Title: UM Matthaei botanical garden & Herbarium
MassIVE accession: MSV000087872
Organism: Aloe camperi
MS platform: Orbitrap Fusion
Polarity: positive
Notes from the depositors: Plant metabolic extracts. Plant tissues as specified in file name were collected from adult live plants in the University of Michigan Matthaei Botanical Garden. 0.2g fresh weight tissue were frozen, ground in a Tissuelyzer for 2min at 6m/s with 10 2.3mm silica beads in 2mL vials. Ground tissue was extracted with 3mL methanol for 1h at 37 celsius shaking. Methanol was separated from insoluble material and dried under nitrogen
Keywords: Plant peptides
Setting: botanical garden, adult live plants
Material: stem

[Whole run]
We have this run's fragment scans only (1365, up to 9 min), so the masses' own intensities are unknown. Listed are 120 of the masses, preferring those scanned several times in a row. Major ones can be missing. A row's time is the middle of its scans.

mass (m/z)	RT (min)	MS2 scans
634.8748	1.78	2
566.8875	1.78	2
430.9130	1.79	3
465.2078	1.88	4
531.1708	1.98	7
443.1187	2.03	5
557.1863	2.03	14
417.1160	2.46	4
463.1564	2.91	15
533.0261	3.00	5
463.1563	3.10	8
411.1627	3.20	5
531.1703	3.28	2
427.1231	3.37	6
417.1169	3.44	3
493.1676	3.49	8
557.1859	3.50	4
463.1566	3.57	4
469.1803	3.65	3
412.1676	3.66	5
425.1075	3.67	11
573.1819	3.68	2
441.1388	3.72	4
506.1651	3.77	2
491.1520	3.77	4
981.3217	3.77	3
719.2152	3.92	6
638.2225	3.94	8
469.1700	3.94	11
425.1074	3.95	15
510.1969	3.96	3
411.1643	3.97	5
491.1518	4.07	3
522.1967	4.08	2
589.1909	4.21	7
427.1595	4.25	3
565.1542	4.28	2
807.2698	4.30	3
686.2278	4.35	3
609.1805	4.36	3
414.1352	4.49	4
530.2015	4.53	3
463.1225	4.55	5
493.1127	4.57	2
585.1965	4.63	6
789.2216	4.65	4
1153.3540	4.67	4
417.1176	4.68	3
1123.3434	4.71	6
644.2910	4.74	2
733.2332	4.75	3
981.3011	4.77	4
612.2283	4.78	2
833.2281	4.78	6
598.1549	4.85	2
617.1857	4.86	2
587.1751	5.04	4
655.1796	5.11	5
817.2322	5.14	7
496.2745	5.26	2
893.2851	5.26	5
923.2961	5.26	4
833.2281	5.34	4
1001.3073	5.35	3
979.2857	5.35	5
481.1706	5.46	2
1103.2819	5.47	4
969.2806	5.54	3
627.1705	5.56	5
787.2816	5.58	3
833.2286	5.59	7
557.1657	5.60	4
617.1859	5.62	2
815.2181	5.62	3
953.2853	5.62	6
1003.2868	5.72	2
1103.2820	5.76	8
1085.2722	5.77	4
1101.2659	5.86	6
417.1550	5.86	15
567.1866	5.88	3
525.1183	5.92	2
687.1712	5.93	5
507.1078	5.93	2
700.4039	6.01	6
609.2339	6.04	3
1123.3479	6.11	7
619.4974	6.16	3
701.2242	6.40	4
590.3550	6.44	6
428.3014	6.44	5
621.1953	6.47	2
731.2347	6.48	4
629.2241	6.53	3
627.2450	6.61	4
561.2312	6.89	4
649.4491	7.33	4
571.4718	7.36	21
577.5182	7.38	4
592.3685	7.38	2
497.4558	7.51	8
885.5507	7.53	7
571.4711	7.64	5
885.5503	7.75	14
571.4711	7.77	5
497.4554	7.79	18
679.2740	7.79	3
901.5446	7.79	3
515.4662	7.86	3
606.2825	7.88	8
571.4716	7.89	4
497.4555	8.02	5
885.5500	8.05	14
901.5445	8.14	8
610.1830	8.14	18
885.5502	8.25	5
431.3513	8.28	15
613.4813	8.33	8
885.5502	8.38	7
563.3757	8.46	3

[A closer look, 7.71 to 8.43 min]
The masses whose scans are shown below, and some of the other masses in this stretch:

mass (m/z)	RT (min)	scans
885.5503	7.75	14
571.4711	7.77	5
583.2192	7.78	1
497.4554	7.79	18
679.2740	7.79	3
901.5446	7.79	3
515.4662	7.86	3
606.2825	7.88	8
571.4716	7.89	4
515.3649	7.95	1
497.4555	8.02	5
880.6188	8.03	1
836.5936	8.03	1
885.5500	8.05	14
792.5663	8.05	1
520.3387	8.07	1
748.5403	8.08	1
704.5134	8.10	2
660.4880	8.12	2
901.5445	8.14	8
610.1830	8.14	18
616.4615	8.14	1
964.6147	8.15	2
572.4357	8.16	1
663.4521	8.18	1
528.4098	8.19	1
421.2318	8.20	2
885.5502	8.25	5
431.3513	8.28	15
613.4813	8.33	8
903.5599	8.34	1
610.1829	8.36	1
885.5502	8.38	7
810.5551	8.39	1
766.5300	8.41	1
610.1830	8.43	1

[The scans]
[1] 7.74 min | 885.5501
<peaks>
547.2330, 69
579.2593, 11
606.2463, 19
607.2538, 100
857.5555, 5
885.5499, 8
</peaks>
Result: [M+H]+ of C55H72N4O6; a weak lead is Pheophytin-b, C=Cc1c(C)c2cc3nc(c4c5[nH]c(cc6nc(cc1[nH]2)C(C=O)=C6CC)c(C)c5C(=O)C4C(=O)OC)C(CCC(=O)OCC=C(C)CCCC(C)CCCC(C)CCCC(C)C)C3C or something close to it. Estimated probability 0.67.
Peak assignments:
547.2330: C33H31N4O4+
579.2593: C34H35N4O5+
606.2463: C35H34N4O6+•
607.2538: C35H35N4O6+
857.5555: C54H73N4O5+
885.5499: C55H73N4O6+ precursor

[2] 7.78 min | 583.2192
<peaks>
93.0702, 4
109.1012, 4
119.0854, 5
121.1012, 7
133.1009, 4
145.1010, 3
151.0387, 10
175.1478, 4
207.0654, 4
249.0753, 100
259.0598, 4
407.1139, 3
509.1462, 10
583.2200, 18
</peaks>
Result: Formula candidates: C31H35O11+, score 0.34. By mass alone: 121.1012 C9H13+.

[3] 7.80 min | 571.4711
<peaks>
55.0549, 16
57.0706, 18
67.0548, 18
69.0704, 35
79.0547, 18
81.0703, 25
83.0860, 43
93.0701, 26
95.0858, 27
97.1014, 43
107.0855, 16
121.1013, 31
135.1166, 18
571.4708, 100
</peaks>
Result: Ion formula probably C37H63O4+.
Peak assignments:
55.0549: C4H7+
57.0706: C4H9+
67.0548: C5H7+
69.0704: C5H9+
79.0547: C6H7+
81.0703: C6H9+
83.0860: C6H11+
93.0701: C7H9+
95.0858: C7H11+
97.1014: C7H13+
107.0855: C8H11+
121.1013: C9H13+
135.1166: C10H15+
571.4708: C37H63O4+ precursor

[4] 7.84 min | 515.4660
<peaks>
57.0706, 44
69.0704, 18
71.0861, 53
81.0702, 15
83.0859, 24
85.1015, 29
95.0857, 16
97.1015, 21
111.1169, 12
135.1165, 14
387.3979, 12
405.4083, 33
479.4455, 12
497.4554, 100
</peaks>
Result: Ion C31H63O5+, likely [M+H]+ of C31H62O5; structure open. Estimated probability 0.97.
Peak assignments:
57.0706: C4H9+
69.0704: C5H9+
71.0861: C5H11+
81.0702: C6H9+
83.0859: C6H11+
85.1015: C6H13+
95.0857: C7H11+
97.1015: C7H13+
111.1169: C8H15+
135.1165: C10H15+
387.3979: C28H51+
405.4083: C28H53O+
479.4455: C31H59O3+
497.4554: C31H61O4+

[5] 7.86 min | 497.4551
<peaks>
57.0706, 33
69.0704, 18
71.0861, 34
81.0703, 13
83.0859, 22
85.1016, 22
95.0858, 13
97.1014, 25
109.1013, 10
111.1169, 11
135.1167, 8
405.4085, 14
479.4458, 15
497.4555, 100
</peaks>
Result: Comes out with scan 4, and the two masses fit one molecule, C31H62O5, as [M+H]+ there and [M+H-H2O]+ here. So this ion is probably C31H61O4+.
Peak assignments:
57.0706: C4H9+
69.0704: C5H9+
71.0861: C5H11+
81.0703: C6H9+
83.0859: C6H11+
85.1016: C6H13+
95.0858: C7H11+
97.1014: C7H13+
109.1013: C8H13+
111.1169: C8H15+
135.1167: C10H15+
405.4085: C28H53O+
479.4458: C31H59O3+
497.4555: C31H61O4+ precursor

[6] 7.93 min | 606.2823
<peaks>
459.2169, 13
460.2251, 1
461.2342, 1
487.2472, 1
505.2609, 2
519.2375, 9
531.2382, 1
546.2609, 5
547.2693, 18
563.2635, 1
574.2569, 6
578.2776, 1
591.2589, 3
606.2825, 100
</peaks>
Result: Mass differences fit CH4O to 574.2569, C2H4O2 to 546.2609.

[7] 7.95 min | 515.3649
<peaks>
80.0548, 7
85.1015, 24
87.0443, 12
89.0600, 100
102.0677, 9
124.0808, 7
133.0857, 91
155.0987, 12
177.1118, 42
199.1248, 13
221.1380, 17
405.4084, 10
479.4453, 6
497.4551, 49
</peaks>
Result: By mass alone: 89.0600 C4H9O2+, 87.0443 C4H7O2+, 85.1015 C6H13+.

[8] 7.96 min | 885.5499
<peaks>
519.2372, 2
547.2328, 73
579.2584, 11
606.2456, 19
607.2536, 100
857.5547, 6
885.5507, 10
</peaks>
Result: [M+H]+ of C55H72N4O6; a weak lead is Pheophytin-b, C=Cc1c(C)c2cc3nc(c4c5[nH]c(cc6nc(cc1[nH]2)C(C=O)=C6CC)c(C)c5C(=O)C4C(=O)OC)C(CCC(=O)OCC=C(C)CCCC(C)CCCC(C)CCCC(C)C)C3C or something close to it. Estimated probability 0.67. Class: Tetrapyrroles and derivatives.
Peak assignments:
547.2328: C33H31N4O4+
579.2584: C34H35N4O5+
606.2456: C35H34N4O6+•
607.2536: C35H35N4O6+
857.5547: C54H73N4O5+
885.5507: C55H73N4O6+ precursor

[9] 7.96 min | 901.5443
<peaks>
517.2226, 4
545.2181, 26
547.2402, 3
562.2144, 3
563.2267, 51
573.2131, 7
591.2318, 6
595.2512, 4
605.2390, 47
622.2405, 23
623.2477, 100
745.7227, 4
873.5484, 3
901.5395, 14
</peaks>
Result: Ion formula probably C55H73N4O7+. Estimated probability 0.64.
Ranked candidates for C55H72N4O7 [M+H]+:
C=CC1=C(C)C2=NC1=CC1=NC(=C(CC)C1=CO)C=c1[nH]c3c(c1C)C(=O)C(O)(C(=O)OC)C=3C1=NC(=C2)C(C)C1CCC(=O)OCC=C(C)CCCC(C)CCCC(C)CCCC(C)C (0.50)
none of these (0.50)
Peak assignments:
545.2181: C33H29N4O4+
563.2267: C33H31N4O5+
573.2131: C34H29N4O5+
605.2390: C35H33N4O6+
622.2405: C35H34N4O7+•
623.2477: C35H35N4O7+
901.5395: C55H73N4O7+ precursor

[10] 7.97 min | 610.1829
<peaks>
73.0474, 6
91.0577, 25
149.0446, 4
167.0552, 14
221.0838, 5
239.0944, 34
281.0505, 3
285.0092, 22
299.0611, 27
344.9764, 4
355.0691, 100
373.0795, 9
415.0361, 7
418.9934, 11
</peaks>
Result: Likely siloxane background ion. Estimated probability 0.95.

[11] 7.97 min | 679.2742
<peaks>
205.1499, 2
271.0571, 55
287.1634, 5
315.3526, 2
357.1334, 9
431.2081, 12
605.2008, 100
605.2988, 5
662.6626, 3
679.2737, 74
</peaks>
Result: Ion C36H40N4NaO8+, likely [M+Na]+ of C36H40N4O8; structure open. Another ion of the same compound would help confirm this. Estimated probability 0.83.
Peak assignments:
605.2008: C32H30N4NaO7+
679.2737: C36H40N4NaO8+ precursor

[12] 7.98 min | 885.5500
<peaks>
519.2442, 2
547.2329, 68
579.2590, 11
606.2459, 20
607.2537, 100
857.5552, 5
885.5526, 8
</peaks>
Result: [M+H]+ of C55H72N4O6; a weak lead is Pheophytin-b, C=Cc1c(C)c2cc3nc(c4c5[nH]c(cc6nc(cc1[nH]2)C(C=O)=C6CC)c(C)c5C(=O)C4C(=O)OC)C(CCC(=O)OCC=C(C)CCCC(C)CCCC(C)CCCC(C)C)C3C or something close to it. Estimated probability 0.67.
Peak assignments:
547.2329: C33H31N4O4+
579.2590: C34H35N4O5+
606.2459: C35H34N4O6+•
607.2537: C35H35N4O6+
857.5552: C54H73N4O5+
885.5526: C55H73N4O6+ precursor

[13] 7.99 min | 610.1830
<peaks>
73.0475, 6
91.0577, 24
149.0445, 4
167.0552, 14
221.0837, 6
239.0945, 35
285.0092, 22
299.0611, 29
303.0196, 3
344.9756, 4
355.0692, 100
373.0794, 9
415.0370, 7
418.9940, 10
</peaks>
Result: Likely siloxane background ion. Estimated probability 0.95.

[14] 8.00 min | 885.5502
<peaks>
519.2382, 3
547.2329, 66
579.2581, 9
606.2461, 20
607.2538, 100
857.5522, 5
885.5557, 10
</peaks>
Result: [M+H]+ of C55H72N4O6; a weak lead is Pheophytin-b, C=Cc1c(C)c2cc3nc(c4c5[nH]c(cc6nc(cc1[nH]2)C(C=O)=C6CC)c(C)c5C(=O)C4C(=O)OC)C(CCC(=O)OCC=C(C)CCCC(C)CCCC(C)CCCC(C)C)C3C or something close to it. Estimated probability 0.67.
Peak assignments:
547.2329: C33H31N4O4+
579.2581: C34H35N4O5+
606.2461: C35H34N4O6+•
607.2538: C35H35N4O6+
885.5557: C55H73N4O6+ precursor

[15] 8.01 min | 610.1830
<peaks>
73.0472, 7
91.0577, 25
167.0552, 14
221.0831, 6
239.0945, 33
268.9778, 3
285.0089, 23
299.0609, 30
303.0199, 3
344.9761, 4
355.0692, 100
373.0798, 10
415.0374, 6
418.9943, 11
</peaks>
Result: Likely siloxane background ion. Estimated probability 0.95.

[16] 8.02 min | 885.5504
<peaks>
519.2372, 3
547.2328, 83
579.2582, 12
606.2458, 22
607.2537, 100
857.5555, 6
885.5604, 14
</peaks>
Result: [M+H]+ of C55H72N4O6; a weak lead is Pheophytin-b, C=Cc1c(C)c2cc3nc(c4c5[nH]c(cc6nc(cc1[nH]2)C(C=O)=C6CC)c(C)c5C(=O)C4C(=O)OC)C(CCC(=O)OCC=C(C)CCCC(C)CCCC(C)CCCC(C)C)C3C or something close to it. Estimated probability 0.67.
Peak assignments:
547.2328: C33H31N4O4+
579.2582: C34H35N4O5+
606.2458: C35H34N4O6+•
607.2537: C35H35N4O6+
857.5555: C54H73N4O5+
885.5604: C55H73N4O6+ precursor

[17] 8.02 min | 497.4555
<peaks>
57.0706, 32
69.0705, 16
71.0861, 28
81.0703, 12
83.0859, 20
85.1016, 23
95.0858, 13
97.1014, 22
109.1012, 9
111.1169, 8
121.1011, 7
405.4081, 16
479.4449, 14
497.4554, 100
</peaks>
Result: Ion formula C31H61O4+; adduct and structure open. Estimated probability 0.98.
Peak assignments:
57.0706: C4H9+
69.0705: C5H9+
71.0861: C5H11+
81.0703: C6H9+
83.0859: C6H11+
85.1016: C6H13+
95.0858: C7H11+
97.1014: C7H13+
109.1012: C8H13+
111.1169: C8H15+
121.1011: C9H13+
405.4081: C28H53O+
479.4449: C31H59O3+
497.4554: C31H61O4+ precursor

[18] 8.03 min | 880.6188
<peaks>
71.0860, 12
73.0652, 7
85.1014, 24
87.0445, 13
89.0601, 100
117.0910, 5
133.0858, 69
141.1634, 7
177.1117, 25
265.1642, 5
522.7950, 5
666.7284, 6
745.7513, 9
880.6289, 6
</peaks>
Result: Ion C42H90NO17+, likely [M+NH4]+ of C42H86O17; structure open. Estimated probability 0.78.
Ranked candidates for C42H86O17 [M+NH4]+:
CCCCCCCCCCOCCOCCOCCOCCOCCOCCOCCOCCOCCOCCOCCOCCOCCOCCOCCOCCO (0.47)
none of these (0.53)
Peak assignments:
71.0860: C5H11+
73.0652: C4H9O+
85.1014: C6H13+
87.0445: C4H7O2+
89.0601: C4H9O2+
117.0910: C6H13O2+
133.0858: C6H13O3+
141.1634: C10H21+
177.1117: C8H17O4+
265.1642: C12H25O6+
880.6289: C42H90NO17+ precursor

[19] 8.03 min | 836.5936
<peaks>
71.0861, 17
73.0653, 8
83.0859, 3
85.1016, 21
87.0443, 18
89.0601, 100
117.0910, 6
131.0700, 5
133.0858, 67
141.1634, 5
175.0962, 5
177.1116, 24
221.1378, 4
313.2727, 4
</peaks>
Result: [M+NH4]+ of C40H82O16; a weak lead is CCCCCCCCCCOCCOCCOCCOCCOCCOCCOCCOCCOCCOCCOCCOCCOCCOCCOCCO or something close to it. Estimated probability 0.52.
Ranked candidates for C40H82O16 [M+NH4]+:
CCCCCCCCCCOCCOCCOCCOCCOCCOCCOCCOCCOCCOCCOCCOCCOCCOCCOCCO (0.43)
none of these (0.57)
Peak assignments:
71.0861: C5H11+
73.0653: C4H9O+
85.1016: C6H13+
87.0443: C4H7O2+
89.0601: C4H9O2+
117.0910: C6H13O2+
131.0700: C6H11O3+
133.0858: C6H13O3+
141.1634: C10H21+
175.0962: C8H15O4+
177.1116: C8H17O4+
221.1378: C10H21O5+
313.2727: C19H37O3+

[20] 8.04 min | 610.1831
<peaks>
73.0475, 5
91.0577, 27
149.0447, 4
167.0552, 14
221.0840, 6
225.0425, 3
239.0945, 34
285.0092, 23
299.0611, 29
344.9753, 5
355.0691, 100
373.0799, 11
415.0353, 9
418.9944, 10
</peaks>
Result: Likely siloxane background ion. Estimated probability 0.95.

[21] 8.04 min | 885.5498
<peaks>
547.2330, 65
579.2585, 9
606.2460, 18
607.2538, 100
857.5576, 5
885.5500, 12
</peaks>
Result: [M+H]+ of C55H72N4O6; a weak lead is Pheophytin-b, C=Cc1c(C)c2cc3nc(c4c5[nH]c(cc6nc(cc1[nH]2)C(C=O)=C6CC)c(C)c5C(=O)C4C(=O)OC)C(CCC(=O)OCC=C(C)CCCC(C)CCCC(C)CCCC(C)C)C3C or something close to it. Estimated probability 0.67.
Peak assignments:
547.2330: C33H31N4O4+
579.2585: C34H35N4O5+
606.2460: C35H34N4O6+•
607.2538: C35H35N4O6+
857.5576: C54H73N4O5+
885.5500: C55H73N4O6+ precursor

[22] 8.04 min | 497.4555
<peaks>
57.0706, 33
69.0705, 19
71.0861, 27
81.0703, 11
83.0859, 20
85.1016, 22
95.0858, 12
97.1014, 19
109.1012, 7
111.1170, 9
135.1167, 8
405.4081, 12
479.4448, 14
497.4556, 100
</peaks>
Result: Ion formula C31H61O4+; adduct and structure open. Estimated probability 0.98.
Peak assignments:
57.0706: C4H9+
69.0705: C5H9+
71.0861: C5H11+
81.0703: C6H9+
83.0859: C6H11+
85.1016: C6H13+
95.0858: C7H11+
97.1014: C7H13+
109.1012: C8H13+
111.1170: C8H15+
135.1167: C10H15+
405.4081: C28H53O+
479.4448: C31H59O3+
497.4556: C31H61O4+ precursor

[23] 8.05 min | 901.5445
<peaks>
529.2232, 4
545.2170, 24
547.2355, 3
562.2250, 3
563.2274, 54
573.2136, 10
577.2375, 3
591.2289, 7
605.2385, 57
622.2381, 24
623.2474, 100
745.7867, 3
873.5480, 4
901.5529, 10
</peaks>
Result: Ion formula probably C55H73N4O7+. Estimated probability 0.64.
Ranked candidates for C55H72N4O7 [M+H]+:
C=CC1=C(C)C2=NC1=CC1=NC(=C(CC)C1=CO)C=c1[nH]c3c(c1C)C(=O)C(O)(C(=O)OC)C=3C1=NC(=C2)C(C)C1CCC(=O)OCC=C(C)CCCC(C)CCCC(C)CCCC(C)C (0.50)
none of these (0.50)
Peak assignments:
545.2170: C33H29N4O4+
563.2274: C33H31N4O5+
573.2136: C34H29N4O5+
605.2385: C35H33N4O6+
623.2474: C35H35N4O7+
901.5529: C55H73N4O7+ precursor

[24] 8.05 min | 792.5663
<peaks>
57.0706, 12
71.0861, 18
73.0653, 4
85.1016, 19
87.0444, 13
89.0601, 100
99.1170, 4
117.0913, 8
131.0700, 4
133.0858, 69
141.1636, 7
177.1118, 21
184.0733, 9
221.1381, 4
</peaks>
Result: Likely CCCCCCCCCCOCCOCCOCCOCCOCCOCCOCCOCCOCCOCCOCCOCCOCCOCCO or a close isomer (C38H78O15, [M+NH4]+). Estimated probability 0.71.
Peak assignments:
57.0706: C4H9+
71.0861: C5H11+
73.0653: C4H9O+
85.1016: C6H13+
87.0444: C4H7O2+
89.0601: C4H9O2+
117.0913: C6H13O2+
131.0700: C6H11O3+
133.0858: C6H13O3+
141.1636: C10H21+
177.1118: C8H17O4+

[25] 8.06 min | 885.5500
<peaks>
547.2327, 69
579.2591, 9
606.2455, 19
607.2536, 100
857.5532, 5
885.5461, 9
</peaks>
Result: [M+H]+ of C55H72N4O6; a weak lead is Pheophytin-b, C=Cc1c(C)c2cc3nc(c4c5[nH]c(cc6nc(cc1[nH]2)C(C=O)=C6CC)c(C)c5C(=O)C4C(=O)OC)C(CCC(=O)OCC=C(C)CCCC(C)CCCC(C)CCCC(C)C)C3C or something close to it. Estimated probability 0.67. Class: Tetrapyrroles and derivatives.
Peak assignments:
547.2327: C33H31N4O4+
579.2591: C34H35N4O5+
606.2455: C35H34N4O6+•
607.2536: C35H35N4O6+
885.5461: C55H73N4O6+ precursor

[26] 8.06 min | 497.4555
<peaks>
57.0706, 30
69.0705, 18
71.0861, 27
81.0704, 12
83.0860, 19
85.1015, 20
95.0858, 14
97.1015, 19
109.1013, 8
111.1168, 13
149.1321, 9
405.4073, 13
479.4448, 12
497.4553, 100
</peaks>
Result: Ion formula C31H61O4+; adduct and structure open. Estimated probability 0.98.
Peak assignments:
57.0706: C4H9+
69.0705: C5H9+
71.0861: C5H11+
81.0704: C6H9+
83.0860: C6H11+
85.1015: C6H13+
95.0858: C7H11+
97.1015: C7H13+
109.1013: C8H13+
111.1168: C8H15+
149.1321: C11H17+
405.4073: C28H53O+
479.4448: C31H59O3+
497.4553: C31H61O4+ precursor

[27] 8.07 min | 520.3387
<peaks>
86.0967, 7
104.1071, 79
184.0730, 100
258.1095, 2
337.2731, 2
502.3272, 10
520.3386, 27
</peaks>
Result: Fragments are those of a lysophosphatidylcholine. Mass fits LPC 18:2, C26H50NO7P, as [M+H]+.
Peak assignments:
86.0967: C5H12N+
104.1071: C5H14NO+
184.0730: C5H15NO4P+
502.3272: C26H49NO6P+
520.3386: C26H51NO7P+ precursor

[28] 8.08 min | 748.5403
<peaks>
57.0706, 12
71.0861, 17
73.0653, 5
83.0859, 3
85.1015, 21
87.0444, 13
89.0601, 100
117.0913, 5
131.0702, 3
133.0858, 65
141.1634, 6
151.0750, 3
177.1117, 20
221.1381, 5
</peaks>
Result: [M+NH4]+ of C36H74O14; a weak lead is CCCCCCCCCCOCCOCCOCCOCCOCCOCCOCCOCCOCCOCCOCCOCCOCCO or something close to it. Estimated probability 0.60. Class: Organooxygen compounds.
Peak assignments:
57.0706: C4H9+
71.0861: C5H11+
73.0653: C4H9O+
85.1015: C6H13+
87.0444: C4H7O2+
89.0601: C4H9O2+
117.0913: C6H13O2+
133.0858: C6H13O3+
141.1634: C10H21+
177.1117: C8H17O4+
221.1381: C10H21O5+

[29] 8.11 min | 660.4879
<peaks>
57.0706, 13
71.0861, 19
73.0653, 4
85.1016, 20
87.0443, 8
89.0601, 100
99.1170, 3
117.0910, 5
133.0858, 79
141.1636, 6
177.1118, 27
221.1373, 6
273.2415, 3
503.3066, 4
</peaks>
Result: Ion C32H70NO12+, likely [M+NH4]+ of C32H66O12; structure open. Estimated probability 0.99.
Ranked candidates for C32H66O12 [M+NH4]+:
CCCCCCCCCCOCCOCCOCCOCCOCCOCCOCCOCCOCCOCCOCCO (0.55)
none of these (0.45)
Peak assignments:
57.0706: C4H9+
71.0861: C5H11+
73.0653: C4H9O+
85.1016: C6H13+
87.0443: C4H7O2+
89.0601: C4H9O2+
117.0910: C6H13O2+
133.0858: C6H13O3+
141.1636: C10H21+
177.1118: C8H17O4+

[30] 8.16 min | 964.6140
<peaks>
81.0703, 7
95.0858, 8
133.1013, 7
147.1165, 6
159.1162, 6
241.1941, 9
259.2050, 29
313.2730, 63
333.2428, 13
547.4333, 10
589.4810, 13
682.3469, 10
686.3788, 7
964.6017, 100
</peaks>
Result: By mass alone: 159.1162 C12H15+, 147.1165 C11H15+, 133.1013 C10H13+, 95.0858 C7H11+, 81.0703 C6H9+.

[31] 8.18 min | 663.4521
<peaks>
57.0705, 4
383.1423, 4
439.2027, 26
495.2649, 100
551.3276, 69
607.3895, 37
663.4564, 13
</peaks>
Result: Tris(2,4-di-tert-butylphenyl)phosphate, C42H63O4P, [M+H]+, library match (level 2). SMILES CC(C)(C)c1ccc(OP(=O)(Oc2ccc(C(C)(C)C)cc2C(C)(C)C)Oc2ccc(C(C)(C)C)cc2C(C)(C)C)c(C(C)(C)C)c1 Stereochemistry is not determined.
Peak assignments:
383.1423: C22H24O4P+
439.2027: C26H32O4P+
495.2649: C30H40O4P+
551.3276: C34H48O4P+
607.3895: C38H56O4P+
663.4564: C42H64O4P+ precursor

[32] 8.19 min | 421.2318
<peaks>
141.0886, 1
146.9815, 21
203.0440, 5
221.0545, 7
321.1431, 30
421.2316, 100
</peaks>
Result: Ion C18H39NaO7P+, likely [M+Na]+ of C18H39O7P; structure open. Estimated probability 1.00.
Ranked candidates for C18H39O7P [M+Na]+:
Tri(butoxyethyl)phosphate, CCCCOCCOP(=O)(OCCOCCCC)OCCOCCCC (0.17)
none of these (0.83)
Peak assignments:
146.9815: C2H5NaO4P+
203.0440: C6H13NaO4P+
221.0545: C6H15NaO5P+
321.1431: C12H27NaO6P+
421.2316: C18H39NaO7P+ precursor

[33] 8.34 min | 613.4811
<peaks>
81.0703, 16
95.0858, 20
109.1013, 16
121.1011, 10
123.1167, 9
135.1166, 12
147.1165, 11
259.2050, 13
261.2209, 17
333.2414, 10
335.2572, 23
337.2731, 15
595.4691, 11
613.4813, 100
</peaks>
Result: Ion formula C39H65O5+; adduct and structure open. Estimated probability 1.00.
Peak assignments:
81.0703: C6H9+
95.0858: C7H11+
109.1013: C8H13+
121.1011: C9H13+
123.1167: C9H15+
135.1166: C10H15+
147.1165: C11H15+
259.2050: C18H27O+
261.2209: C18H29O+
333.2414: C21H33O3+
335.2572: C21H35O3+
337.2731: C21H37O3+
613.4813: C39H65O5+ precursor

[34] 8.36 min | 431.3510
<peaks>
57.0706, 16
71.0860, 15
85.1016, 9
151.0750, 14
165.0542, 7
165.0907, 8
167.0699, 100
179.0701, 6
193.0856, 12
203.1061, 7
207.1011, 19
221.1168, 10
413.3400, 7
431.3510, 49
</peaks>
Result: Ion formula C28H47O3+; adduct and structure open. Estimated probability 0.99.
Peak assignments:
57.0706: C4H9+
71.0860: C5H11+
85.1016: C6H13+
151.0750: C9H11O2+
165.0542: C9H9O3+
165.0907: C10H13O2+
167.0699: C9H11O3+
179.0701: C10H11O3+
193.0856: C11H13O3+
203.1061: C13H15O2+
207.1011: C12H15O3+
221.1168: C13H17O3+
413.3400: C28H45O2+
431.3510: C28H47O3+ precursor

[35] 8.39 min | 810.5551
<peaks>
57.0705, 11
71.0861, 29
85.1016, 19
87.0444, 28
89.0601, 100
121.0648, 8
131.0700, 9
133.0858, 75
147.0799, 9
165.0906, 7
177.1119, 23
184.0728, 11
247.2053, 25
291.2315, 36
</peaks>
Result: Ion C41H80NO14+, likely [M+NH4]+ of C41H76O14; structure open. Estimated probability 0.93.
Ranked candidates for C41H76O14 [M+NH4]+:
CCCCCCCCCc1ccc(OCCOCCOCCOCCOCCOCCOCCOCCOCCOCCOCCOCCOCCO)cc1 (0.46)
CCCCCCC(C)(C)c1ccc(OCCOCCOCCOCCOCCOCCOCCOCCOCCOCCOCCOCCOCCO)cc1 (0.07)
CCC(C)CCC(CC)c1ccc(OCCOCCOCCOCCOCCOCCOCCOCCOCCOCCOCCOCCOCCO)cc1 (0.05)
CCCCCC(C)(CC)c1ccc(OCCOCCOCCOCCOCCOCCOCCOCCOCCOCCOCCOCCOCCO)cc1 (0.04)
none of these (0.38)
Peak assignments:
57.0705: C4H9+
71.0861: C5H11+
85.1016: C6H13+
87.0444: C4H7O2+
89.0601: C4H9O2+
121.0648: C8H9O+
131.0700: C6H11O3+
133.0858: C6H13O3+
147.0799: C10H11O+
165.0906: C10H13O2+
177.1119: C8H17O4+
247.2053: C17H27O+
291.2315: C19H31O2+

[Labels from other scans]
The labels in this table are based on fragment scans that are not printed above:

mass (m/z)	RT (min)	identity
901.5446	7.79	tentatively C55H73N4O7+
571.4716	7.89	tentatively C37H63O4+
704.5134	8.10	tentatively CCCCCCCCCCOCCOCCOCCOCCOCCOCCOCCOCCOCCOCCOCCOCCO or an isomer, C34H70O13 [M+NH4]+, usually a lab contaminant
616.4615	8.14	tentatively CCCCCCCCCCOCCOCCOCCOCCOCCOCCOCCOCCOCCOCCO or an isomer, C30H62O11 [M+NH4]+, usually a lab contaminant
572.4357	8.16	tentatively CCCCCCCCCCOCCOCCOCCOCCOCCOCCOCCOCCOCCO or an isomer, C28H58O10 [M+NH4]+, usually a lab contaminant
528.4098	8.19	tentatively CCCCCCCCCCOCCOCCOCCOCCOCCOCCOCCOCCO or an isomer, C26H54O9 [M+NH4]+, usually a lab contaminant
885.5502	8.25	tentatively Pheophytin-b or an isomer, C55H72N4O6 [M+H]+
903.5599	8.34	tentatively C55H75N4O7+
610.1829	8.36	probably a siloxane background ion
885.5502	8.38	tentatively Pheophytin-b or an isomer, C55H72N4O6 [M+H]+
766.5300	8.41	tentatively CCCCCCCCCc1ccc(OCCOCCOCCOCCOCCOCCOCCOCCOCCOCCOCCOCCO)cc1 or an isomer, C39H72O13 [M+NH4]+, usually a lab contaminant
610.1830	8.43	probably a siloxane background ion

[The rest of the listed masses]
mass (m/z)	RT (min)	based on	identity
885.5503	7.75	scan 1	tentatively Pheophytin-b or an isomer, C55H72N4O6 [M+H]+
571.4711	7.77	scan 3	tentatively C37H63O4+
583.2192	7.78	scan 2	unassigned
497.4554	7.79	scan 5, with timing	probably [M+H-H2O]+ of the molecule that gives 515.4662 (C31H62O5)
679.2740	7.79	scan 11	probably C36H40N4O8 [M+Na]+
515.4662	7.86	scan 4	probably C31H62O5 [M+H]+
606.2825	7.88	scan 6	unassigned
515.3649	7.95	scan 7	unassigned
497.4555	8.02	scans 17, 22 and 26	C31H61O4+
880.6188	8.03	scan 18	probably C42H86O17 [M+NH4]+, in a PEG-type series, so probably a contaminant
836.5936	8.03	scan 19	tentatively CCCCCCCCCCOCCOCCOCCOCCOCCOCCOCCOCCOCCOCCOCCOCCOCCOCCOCCO or an isomer, C40H82O16 [M+NH4]+, usually a lab contaminant
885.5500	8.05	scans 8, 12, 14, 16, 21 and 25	tentatively Pheophytin-b or an isomer, C55H72N4O6 [M+H]+
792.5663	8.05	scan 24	likely CCCCCCCCCCOCCOCCOCCOCCOCCOCCOCCOCCOCCOCCOCCOCCOCCOCCO or an isomer, C38H78O15 [M+NH4]+, usually a lab contaminant
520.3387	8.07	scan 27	LPC 18:2, C26H50NO7P [M+H]+
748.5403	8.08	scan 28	tentatively CCCCCCCCCCOCCOCCOCCOCCOCCOCCOCCOCCOCCOCCOCCOCCOCCO or an isomer, C36H74O14 [M+NH4]+, usually a lab contaminant
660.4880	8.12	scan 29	probably C32H66O12 [M+NH4]+, in a PEG-type series, so probably a contaminant
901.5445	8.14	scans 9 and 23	tentatively C55H73N4O7+
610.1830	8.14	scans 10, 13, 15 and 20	probably a siloxane background ion
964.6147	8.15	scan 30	unassigned
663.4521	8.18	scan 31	putatively Tris(2,4-di-tert-butylphenyl)phosphate, C42H63O4P [M+H]+, usually a lab contaminant
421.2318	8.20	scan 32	probably C18H39O7P [M+Na]+
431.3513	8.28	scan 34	C28H47O3+
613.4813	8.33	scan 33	C39H65O5+
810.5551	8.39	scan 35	probably C41H76O14 [M+NH4]+

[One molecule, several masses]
- At 7.86 min, 2 masses probably come from one molecule, C31H62O5: 515.4662 [M+H]+ and 497.4554 [M+H-H2O]+.